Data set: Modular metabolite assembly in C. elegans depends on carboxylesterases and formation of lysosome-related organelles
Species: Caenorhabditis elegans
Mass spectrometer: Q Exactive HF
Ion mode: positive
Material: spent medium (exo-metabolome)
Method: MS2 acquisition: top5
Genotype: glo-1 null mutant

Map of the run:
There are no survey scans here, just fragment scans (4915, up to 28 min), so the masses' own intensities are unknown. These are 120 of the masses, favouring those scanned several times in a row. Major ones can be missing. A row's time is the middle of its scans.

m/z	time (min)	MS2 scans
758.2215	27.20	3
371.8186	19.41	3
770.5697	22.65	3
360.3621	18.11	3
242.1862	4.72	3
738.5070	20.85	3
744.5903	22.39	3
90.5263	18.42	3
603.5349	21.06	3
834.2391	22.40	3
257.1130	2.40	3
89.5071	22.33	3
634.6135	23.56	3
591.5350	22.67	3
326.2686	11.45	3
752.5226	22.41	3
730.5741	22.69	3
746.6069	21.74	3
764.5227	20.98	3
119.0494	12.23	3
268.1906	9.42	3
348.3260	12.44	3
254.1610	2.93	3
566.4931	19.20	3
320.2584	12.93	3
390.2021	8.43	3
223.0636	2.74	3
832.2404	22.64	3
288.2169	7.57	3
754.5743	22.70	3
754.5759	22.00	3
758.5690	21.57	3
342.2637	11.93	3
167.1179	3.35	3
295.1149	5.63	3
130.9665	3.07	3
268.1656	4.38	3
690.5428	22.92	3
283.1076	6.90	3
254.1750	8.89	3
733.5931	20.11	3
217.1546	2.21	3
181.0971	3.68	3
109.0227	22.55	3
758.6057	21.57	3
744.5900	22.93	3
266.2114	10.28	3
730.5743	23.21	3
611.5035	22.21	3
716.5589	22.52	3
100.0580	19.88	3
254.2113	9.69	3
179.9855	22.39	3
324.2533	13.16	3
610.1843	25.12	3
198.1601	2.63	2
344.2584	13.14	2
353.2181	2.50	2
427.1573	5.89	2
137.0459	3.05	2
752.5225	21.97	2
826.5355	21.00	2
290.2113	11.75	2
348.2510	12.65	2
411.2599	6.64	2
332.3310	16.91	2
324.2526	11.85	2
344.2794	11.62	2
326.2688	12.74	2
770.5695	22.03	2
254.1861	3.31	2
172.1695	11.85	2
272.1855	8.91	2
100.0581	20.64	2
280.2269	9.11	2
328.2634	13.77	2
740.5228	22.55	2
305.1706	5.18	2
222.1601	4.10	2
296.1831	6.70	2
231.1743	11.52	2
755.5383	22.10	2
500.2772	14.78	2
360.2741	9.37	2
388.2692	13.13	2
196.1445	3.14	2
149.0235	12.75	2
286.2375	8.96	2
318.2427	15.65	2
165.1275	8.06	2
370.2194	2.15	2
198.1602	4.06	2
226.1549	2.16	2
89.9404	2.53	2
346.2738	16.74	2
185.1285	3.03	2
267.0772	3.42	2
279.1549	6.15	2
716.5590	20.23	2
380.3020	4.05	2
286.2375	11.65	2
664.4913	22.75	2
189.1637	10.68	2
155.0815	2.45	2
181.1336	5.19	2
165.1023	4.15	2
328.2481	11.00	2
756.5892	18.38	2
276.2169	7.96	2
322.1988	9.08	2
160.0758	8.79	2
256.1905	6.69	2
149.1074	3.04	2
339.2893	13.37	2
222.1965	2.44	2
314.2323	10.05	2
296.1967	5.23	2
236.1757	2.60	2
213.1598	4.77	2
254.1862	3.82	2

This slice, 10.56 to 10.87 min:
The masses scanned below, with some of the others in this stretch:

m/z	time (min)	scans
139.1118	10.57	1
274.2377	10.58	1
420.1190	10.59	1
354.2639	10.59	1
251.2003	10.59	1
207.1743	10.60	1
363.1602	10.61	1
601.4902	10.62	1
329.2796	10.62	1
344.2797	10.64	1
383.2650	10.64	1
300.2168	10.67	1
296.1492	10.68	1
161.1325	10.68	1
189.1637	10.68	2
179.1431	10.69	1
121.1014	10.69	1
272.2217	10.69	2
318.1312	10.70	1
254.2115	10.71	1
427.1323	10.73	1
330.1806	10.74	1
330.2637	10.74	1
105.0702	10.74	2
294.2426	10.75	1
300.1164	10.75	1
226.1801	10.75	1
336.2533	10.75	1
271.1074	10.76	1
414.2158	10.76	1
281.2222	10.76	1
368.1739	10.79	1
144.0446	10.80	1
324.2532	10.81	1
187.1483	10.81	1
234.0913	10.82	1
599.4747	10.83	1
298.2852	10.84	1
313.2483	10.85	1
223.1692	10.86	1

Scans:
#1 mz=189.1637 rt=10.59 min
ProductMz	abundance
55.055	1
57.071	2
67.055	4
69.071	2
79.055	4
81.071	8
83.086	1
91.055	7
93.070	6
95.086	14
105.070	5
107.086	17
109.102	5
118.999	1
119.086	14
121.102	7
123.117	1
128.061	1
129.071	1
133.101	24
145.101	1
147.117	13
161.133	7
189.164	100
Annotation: Composition C14H21+; not identified further. (p = 1.00).
Assigned peaks: 55.055: C4H7+; 57.071: C4H9+; 67.055: C5H7+; 69.071: C5H9+; 79.055: C6H7+; 81.071: C6H9+; 83.086: C6H11+; 91.055: C7H7+; 93.070: C7H9+; 95.086: C7H11+; 105.070: C8H9+; 107.086: C8H11+; 109.102: C8H13+; 119.086: C9H11+; 121.102: C9H13+; 133.101: C10H13+; 145.101: C11H13+; 147.117: C11H15+; 161.133: C12H17+; 189.164: C14H21+ precursor

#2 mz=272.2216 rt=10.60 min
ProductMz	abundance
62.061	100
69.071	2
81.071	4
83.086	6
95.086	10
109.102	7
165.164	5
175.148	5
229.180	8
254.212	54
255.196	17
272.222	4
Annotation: C15H30NO3+; most likely C15H29NO3 as [M+H]+. No structure assigned. (p = 0.86).
Assigned peaks: 62.061: C2H8NO+; 81.071: C6H9+; 83.086: C6H11+; 95.086: C7H11+; 109.102: C8H13+; 165.164: C12H21+; 175.148: C13H19+; 229.180: C13H25O3+; 254.212: C15H28NO2+; 255.196: C15H27O3+; 272.222: C15H30NO3+ precursor
Possible structures for C15H29NO3 [M+H]+ (probability): CC(=O)CCCCCCCCCCC(=O)NCCO (in silico), p=14%; none of these, p=86%

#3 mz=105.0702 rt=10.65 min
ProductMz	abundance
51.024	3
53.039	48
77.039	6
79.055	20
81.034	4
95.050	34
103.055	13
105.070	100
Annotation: Composition C8H9+; not identified further. (p = 1.00).
Assigned peaks: 51.024: C4H3+; 53.039: C4H5+; 77.039: C6H5+; 79.055: C6H7+; 105.070: C8H9+ precursor

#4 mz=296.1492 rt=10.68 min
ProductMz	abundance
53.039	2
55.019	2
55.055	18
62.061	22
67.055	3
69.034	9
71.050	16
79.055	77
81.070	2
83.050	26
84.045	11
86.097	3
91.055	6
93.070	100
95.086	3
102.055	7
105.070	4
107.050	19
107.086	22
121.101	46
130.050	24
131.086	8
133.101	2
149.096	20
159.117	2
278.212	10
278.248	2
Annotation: C15H22NO5+; most likely C15H21NO5 as [M+H]+. No structure assigned. (p = 0.89). Likely class: Carboxylic acids and derivatives.
Assigned peaks: 55.055: C4H7+; 62.061: C2H8NO+; 69.034: C4H5O+; 71.050: C4H7O+; 79.055: C6H7+; 83.050: C5H7O+; 84.045: C4H6NO+; 91.055: C7H7+; 93.070: C7H9+; 102.055: C4H8NO2+; 105.070: C8H9+; 107.050: C7H7O+; 107.086: C8H11+; 121.101: C9H13+; 130.050: C5H8NO3+; 131.086: C10H11+; 149.096: C10H13O+

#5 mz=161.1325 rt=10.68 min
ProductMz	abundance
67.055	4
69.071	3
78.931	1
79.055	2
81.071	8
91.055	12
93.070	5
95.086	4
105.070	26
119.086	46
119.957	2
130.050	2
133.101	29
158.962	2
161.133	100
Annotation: Composition C12H17+; not identified further. (p = 0.99).
Assigned peaks: 67.055: C5H7+; 69.071: C5H9+; 79.055: C6H7+; 81.071: C6H9+; 91.055: C7H7+; 93.070: C7H9+; 95.086: C7H11+; 105.070: C8H9+; 119.086: C9H11+; 133.101: C10H13+; 161.133: C12H17+ precursor

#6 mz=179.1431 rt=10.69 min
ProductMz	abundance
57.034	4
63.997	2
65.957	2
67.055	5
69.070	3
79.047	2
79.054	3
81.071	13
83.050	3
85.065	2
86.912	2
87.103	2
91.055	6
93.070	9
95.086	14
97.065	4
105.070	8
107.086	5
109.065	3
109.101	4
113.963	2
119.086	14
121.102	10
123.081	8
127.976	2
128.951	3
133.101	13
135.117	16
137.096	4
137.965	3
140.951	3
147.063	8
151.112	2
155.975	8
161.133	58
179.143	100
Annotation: Composition C12H19O+; not identified further. (p = 1.00).
Assigned peaks: 57.034: C3H5O+; 67.055: C5H7+; 69.070: C5H9+; 79.054: C6H7+; 81.071: C6H9+; 83.050: C5H7O+; 91.055: C7H7+; 93.070: C7H9+; 95.086: C7H11+; 97.065: C6H9O+; 105.070: C8H9+; 107.086: C8H11+; 109.065: C7H9O+; 109.101: C8H13+; 119.086: C9H11+; 121.102: C9H13+; 123.081: C8H11O+; 133.101: C10H13+; 135.117: C10H15+; 137.096: C9H13O+; 161.133: C12H17+; 179.143: C12H19O+ precursor
Possible structures for C12H18O [M+H]+ (probability): 2-(cyclohexen-1-yl)cyclohexan-1-one, O=C1CCCCC1C1=CCCCC1, p=11%; none of these, p=89%

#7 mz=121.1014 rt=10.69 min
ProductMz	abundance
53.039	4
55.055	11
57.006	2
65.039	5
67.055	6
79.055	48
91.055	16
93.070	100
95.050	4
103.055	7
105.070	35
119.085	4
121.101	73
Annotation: Composition C9H13+; not identified further. May be an in-source fragment. (p = 1.00).
Assigned peaks: 53.039: C4H5+; 55.055: C4H7+; 65.039: C5H5+; 67.055: C5H7+; 79.055: C6H7+; 91.055: C7H7+; 93.070: C7H9+; 105.070: C8H9+; 121.101: C9H13+ precursor

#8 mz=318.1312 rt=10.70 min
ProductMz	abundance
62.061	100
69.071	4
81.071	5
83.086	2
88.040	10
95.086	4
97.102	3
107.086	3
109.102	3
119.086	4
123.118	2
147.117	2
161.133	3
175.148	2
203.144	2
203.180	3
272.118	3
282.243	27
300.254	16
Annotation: Elutes with scan 4, and together they fit one molecule, C15H21NO5, as [M+H]+ there and [M+Na]+ here. That would make the ion C15H21NNaO5+.
Assigned peaks: 62.061: C2H8NO+; 69.071: C5H9+; 81.071: C6H9+; 88.040: C3H6NO2+

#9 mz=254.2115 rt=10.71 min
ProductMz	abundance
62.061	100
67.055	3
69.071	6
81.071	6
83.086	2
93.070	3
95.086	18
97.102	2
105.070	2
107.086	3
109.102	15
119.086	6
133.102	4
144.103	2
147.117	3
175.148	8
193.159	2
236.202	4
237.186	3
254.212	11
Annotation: N-acylethanolamine; NAE 13:2; C15H27NO2; [M+H]+.
Assigned peaks: 62.061: C2H8NO+; 69.071: C5H9+; 81.071: C6H9+; 95.086: C7H11+; 109.102: C8H13+; 119.086: C9H11+; 133.102: C10H13+; 175.148: C13H19+; 236.202: C15H26NO+; 254.212: C15H28NO2+ precursor

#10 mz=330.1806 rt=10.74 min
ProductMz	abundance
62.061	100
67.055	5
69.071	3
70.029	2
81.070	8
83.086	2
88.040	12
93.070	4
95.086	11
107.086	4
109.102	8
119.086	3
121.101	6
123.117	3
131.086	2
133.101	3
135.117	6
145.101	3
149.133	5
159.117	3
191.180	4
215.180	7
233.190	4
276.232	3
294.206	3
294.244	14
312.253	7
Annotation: Small ions: 135.117 C10H15+, 121.101 C9H13+, 109.102 C8H13+, 95.086 C7H11+, 88.040 C3H6NO2+, 81.070 C6H9+, 62.061 C2H8NO+. No confident formula. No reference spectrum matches.

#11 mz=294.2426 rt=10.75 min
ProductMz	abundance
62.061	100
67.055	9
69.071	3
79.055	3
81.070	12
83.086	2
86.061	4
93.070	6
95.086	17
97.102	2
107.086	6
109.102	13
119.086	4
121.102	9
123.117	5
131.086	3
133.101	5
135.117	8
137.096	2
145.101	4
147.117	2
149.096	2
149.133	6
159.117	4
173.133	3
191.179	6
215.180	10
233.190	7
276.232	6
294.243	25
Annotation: NAE 16:3, C18H31NO2, [M+H]+; N-acylethanolamine by its class-specific fragments. Double-bond position and branching are not determined.
Assigned peaks: 62.061: C2H8NO+; 67.055: C5H7+; 81.070: C6H9+; 93.070: C7H9+; 95.086: C7H11+; 107.086: C8H11+; 109.102: C8H13+; 119.086: C9H11+; 121.102: C9H13+; 123.117: C9H15+; 133.101: C10H13+; 135.117: C10H15+; 149.133: C11H17+; 191.179: C14H23+; 215.180: C16H23+; 233.190: C16H25O+; 276.232: C18H30NO+; 294.243: C18H32NO2+ precursor

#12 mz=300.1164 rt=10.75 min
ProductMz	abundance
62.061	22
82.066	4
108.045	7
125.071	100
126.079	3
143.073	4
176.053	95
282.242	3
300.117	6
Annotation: Tentative composition C16H18N3OS+. (p = 0.67).
Assigned peaks: 62.061: C2H8NO+; 82.066: C5H8N+; 108.045: C6H6NO+; 125.071: C6H9N2O+; 176.053: C10H10NS+; 300.117: C16H18N3OS+ precursor

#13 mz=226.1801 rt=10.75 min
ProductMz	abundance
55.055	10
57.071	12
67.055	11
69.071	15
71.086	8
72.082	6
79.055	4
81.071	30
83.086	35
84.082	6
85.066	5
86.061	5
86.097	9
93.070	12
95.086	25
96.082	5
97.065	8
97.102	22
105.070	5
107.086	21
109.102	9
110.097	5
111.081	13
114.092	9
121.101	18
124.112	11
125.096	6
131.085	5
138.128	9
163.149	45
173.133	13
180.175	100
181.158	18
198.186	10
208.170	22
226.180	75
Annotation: Composition C13H24NO2+; not identified further. (p = 1.00).
Assigned peaks: 55.055: C4H7+; 57.071: C4H9+; 67.055: C5H7+; 69.071: C5H9+; 71.086: C5H11+; 72.082: C4H10N+; 79.055: C6H7+; 81.071: C6H9+; 83.086: C6H11+; 84.082: C5H10N+; 85.066: C5H9O+; 86.061: C4H8NO+; 86.097: C5H12N+; 93.070: C7H9+; 95.086: C7H11+; 96.082: C6H10N+; 97.065: C6H9O+; 97.102: C7H13+; 105.070: C8H9+; 107.086: C8H11+; 109.102: C8H13+; 110.097: C7H12N+; 111.081: C7H11O+; 114.092: C6H12NO+; 121.101: C9H13+; 124.112: C8H14N+; 125.096: C8H13O+; 131.085: C10H11+; 138.128: C9H16N+; 163.149: C12H19+; 173.133: C13H17+; 180.175: C12H22N+; 198.186: C12H24NO+; 208.170: C13H22NO+; 226.180: C13H24NO2+ precursor
Possible structures (probability): 13-amino-13-oxotridecanoic acid, NC(=O)CCCCCCCCCCCC(=O)O as [M+H-H2O]+ (in silico), p=9%; azacyclotetradecane-2,14-dione, O=C1CCCCCCCCCCCC(=O)N1 as [M+H]+, p=3%; 12-(methylamino)-12-oxododecanoic acid, CNC(=O)CCCCCCCCCCC(=O)O as [M+H-H2O]+, p=3%; none of these, p=85%

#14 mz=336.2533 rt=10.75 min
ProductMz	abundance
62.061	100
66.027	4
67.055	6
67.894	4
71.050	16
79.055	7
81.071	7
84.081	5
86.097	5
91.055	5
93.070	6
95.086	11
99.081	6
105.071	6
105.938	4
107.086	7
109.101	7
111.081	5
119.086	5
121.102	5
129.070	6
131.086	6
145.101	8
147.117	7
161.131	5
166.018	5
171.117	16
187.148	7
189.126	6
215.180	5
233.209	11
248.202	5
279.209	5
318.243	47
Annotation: Composition C20H34NO3+; not identified further. (p = 1.00).
Assigned peaks: 62.061: C2H8NO+; 67.055: C5H7+; 71.050: C4H7O+; 79.055: C6H7+; 81.071: C6H9+; 84.081: C5H10N+; 86.097: C5H12N+; 91.055: C7H7+; 93.070: C7H9+; 95.086: C7H11+; 99.081: C6H11O+; 105.071: C8H9+; 107.086: C8H11+; 109.101: C8H13+; 111.081: C7H11O+; 119.086: C9H11+; 121.102: C9H13+; 129.070: C10H9+; 131.086: C10H11+; 145.101: C11H13+; 147.117: C11H15+; 171.117: C13H15+; 215.180: C16H23+; 248.202: C16H26NO+

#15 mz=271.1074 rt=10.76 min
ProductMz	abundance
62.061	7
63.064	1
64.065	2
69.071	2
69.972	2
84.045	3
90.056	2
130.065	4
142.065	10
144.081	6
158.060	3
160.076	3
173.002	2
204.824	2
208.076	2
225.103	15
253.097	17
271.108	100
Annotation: Composition C15H15N2O3+; not identified further. (p = 0.95).
Assigned peaks: 62.061: C2H8NO+; 69.071: C5H9+; 84.045: C4H6NO+; 90.056: C3H8NO2+; 130.065: C9H8N+; 142.065: C10H8N+; 144.081: C10H10N+; 158.060: C10H8NO+; 160.076: C10H10NO+; 208.076: C14H10NO+; 225.103: C14H13N2O+; 271.108: C15H15N2O3+ precursor

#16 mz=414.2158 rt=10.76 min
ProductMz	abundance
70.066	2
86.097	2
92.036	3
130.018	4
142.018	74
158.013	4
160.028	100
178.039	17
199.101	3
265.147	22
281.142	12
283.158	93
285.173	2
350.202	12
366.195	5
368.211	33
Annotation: Losses from the precursor: CH2O2 to 368.211, CH2O2 + H2O to 350.202. No confident formula. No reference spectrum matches.

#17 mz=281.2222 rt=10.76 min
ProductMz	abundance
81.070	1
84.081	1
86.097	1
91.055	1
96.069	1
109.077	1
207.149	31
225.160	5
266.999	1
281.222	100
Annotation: C16H29N2O2+; most likely C16H28N2O2 as [M+H]+. No structure assigned. (p = 0.82).
Assigned peaks: 207.149: C12H19N2O+; 225.160: C12H21N2O2+; 281.222: C16H29N2O2+ precursor

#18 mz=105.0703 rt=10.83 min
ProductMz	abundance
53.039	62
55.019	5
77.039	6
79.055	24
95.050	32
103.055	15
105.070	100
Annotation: Composition C8H9+; not identified further. (p = 1.00).
Assigned peaks: 53.039: C4H5+; 77.039: C6H5+; 79.055: C6H7+; 105.070: C8H9+ precursor

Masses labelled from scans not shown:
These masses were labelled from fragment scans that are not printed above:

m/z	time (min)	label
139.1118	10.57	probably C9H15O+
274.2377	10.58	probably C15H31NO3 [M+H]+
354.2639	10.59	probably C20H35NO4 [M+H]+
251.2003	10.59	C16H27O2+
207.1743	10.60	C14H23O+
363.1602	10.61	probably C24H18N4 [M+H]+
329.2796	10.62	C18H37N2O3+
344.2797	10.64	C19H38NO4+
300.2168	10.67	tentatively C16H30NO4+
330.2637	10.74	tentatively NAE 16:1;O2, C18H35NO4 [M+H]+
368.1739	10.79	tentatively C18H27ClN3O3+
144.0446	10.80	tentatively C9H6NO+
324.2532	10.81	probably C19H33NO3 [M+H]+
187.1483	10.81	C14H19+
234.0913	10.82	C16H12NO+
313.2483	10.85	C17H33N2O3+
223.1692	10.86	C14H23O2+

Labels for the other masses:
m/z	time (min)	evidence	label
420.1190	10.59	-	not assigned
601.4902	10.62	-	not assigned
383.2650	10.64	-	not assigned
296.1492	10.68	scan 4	probably C15H21NO5 [M+H]+
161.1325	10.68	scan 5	C12H17+
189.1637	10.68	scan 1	C14H21+
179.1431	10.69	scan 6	C12H19O+
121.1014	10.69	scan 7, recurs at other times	C9H13+ (perhaps background, or a peak's tail)
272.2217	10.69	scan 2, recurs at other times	probably C15H29NO3 [M+H]+ (perhaps background, or a peak's tail)
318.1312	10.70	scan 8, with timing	probably [M+Na]+ of the molecule that gives 296.1492 (C15H21NO5)
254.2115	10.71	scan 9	NAE 13:2, C15H27NO2 [M+H]+
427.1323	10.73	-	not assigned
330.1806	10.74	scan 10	not assigned
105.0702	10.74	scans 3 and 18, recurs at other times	C8H9+ (perhaps background, or a peak's tail)
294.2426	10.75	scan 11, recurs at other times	NAE 16:3, C18H31NO2 [M+H]+ (perhaps background, or a peak's tail)
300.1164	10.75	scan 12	tentatively C16H18N3OS+
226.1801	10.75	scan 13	C13H24NO2+
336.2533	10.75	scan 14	C20H34NO3+
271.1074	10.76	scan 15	C15H15N2O3+
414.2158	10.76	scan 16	not assigned
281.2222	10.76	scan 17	probably C16H28N2O2 [M+H]+
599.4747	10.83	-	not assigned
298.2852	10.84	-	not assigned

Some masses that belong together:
- At 10.68 min, 2 masses probably come from one molecule, C15H21NO5: 296.1492 [M+H]+ and 318.1312 [M+Na]+.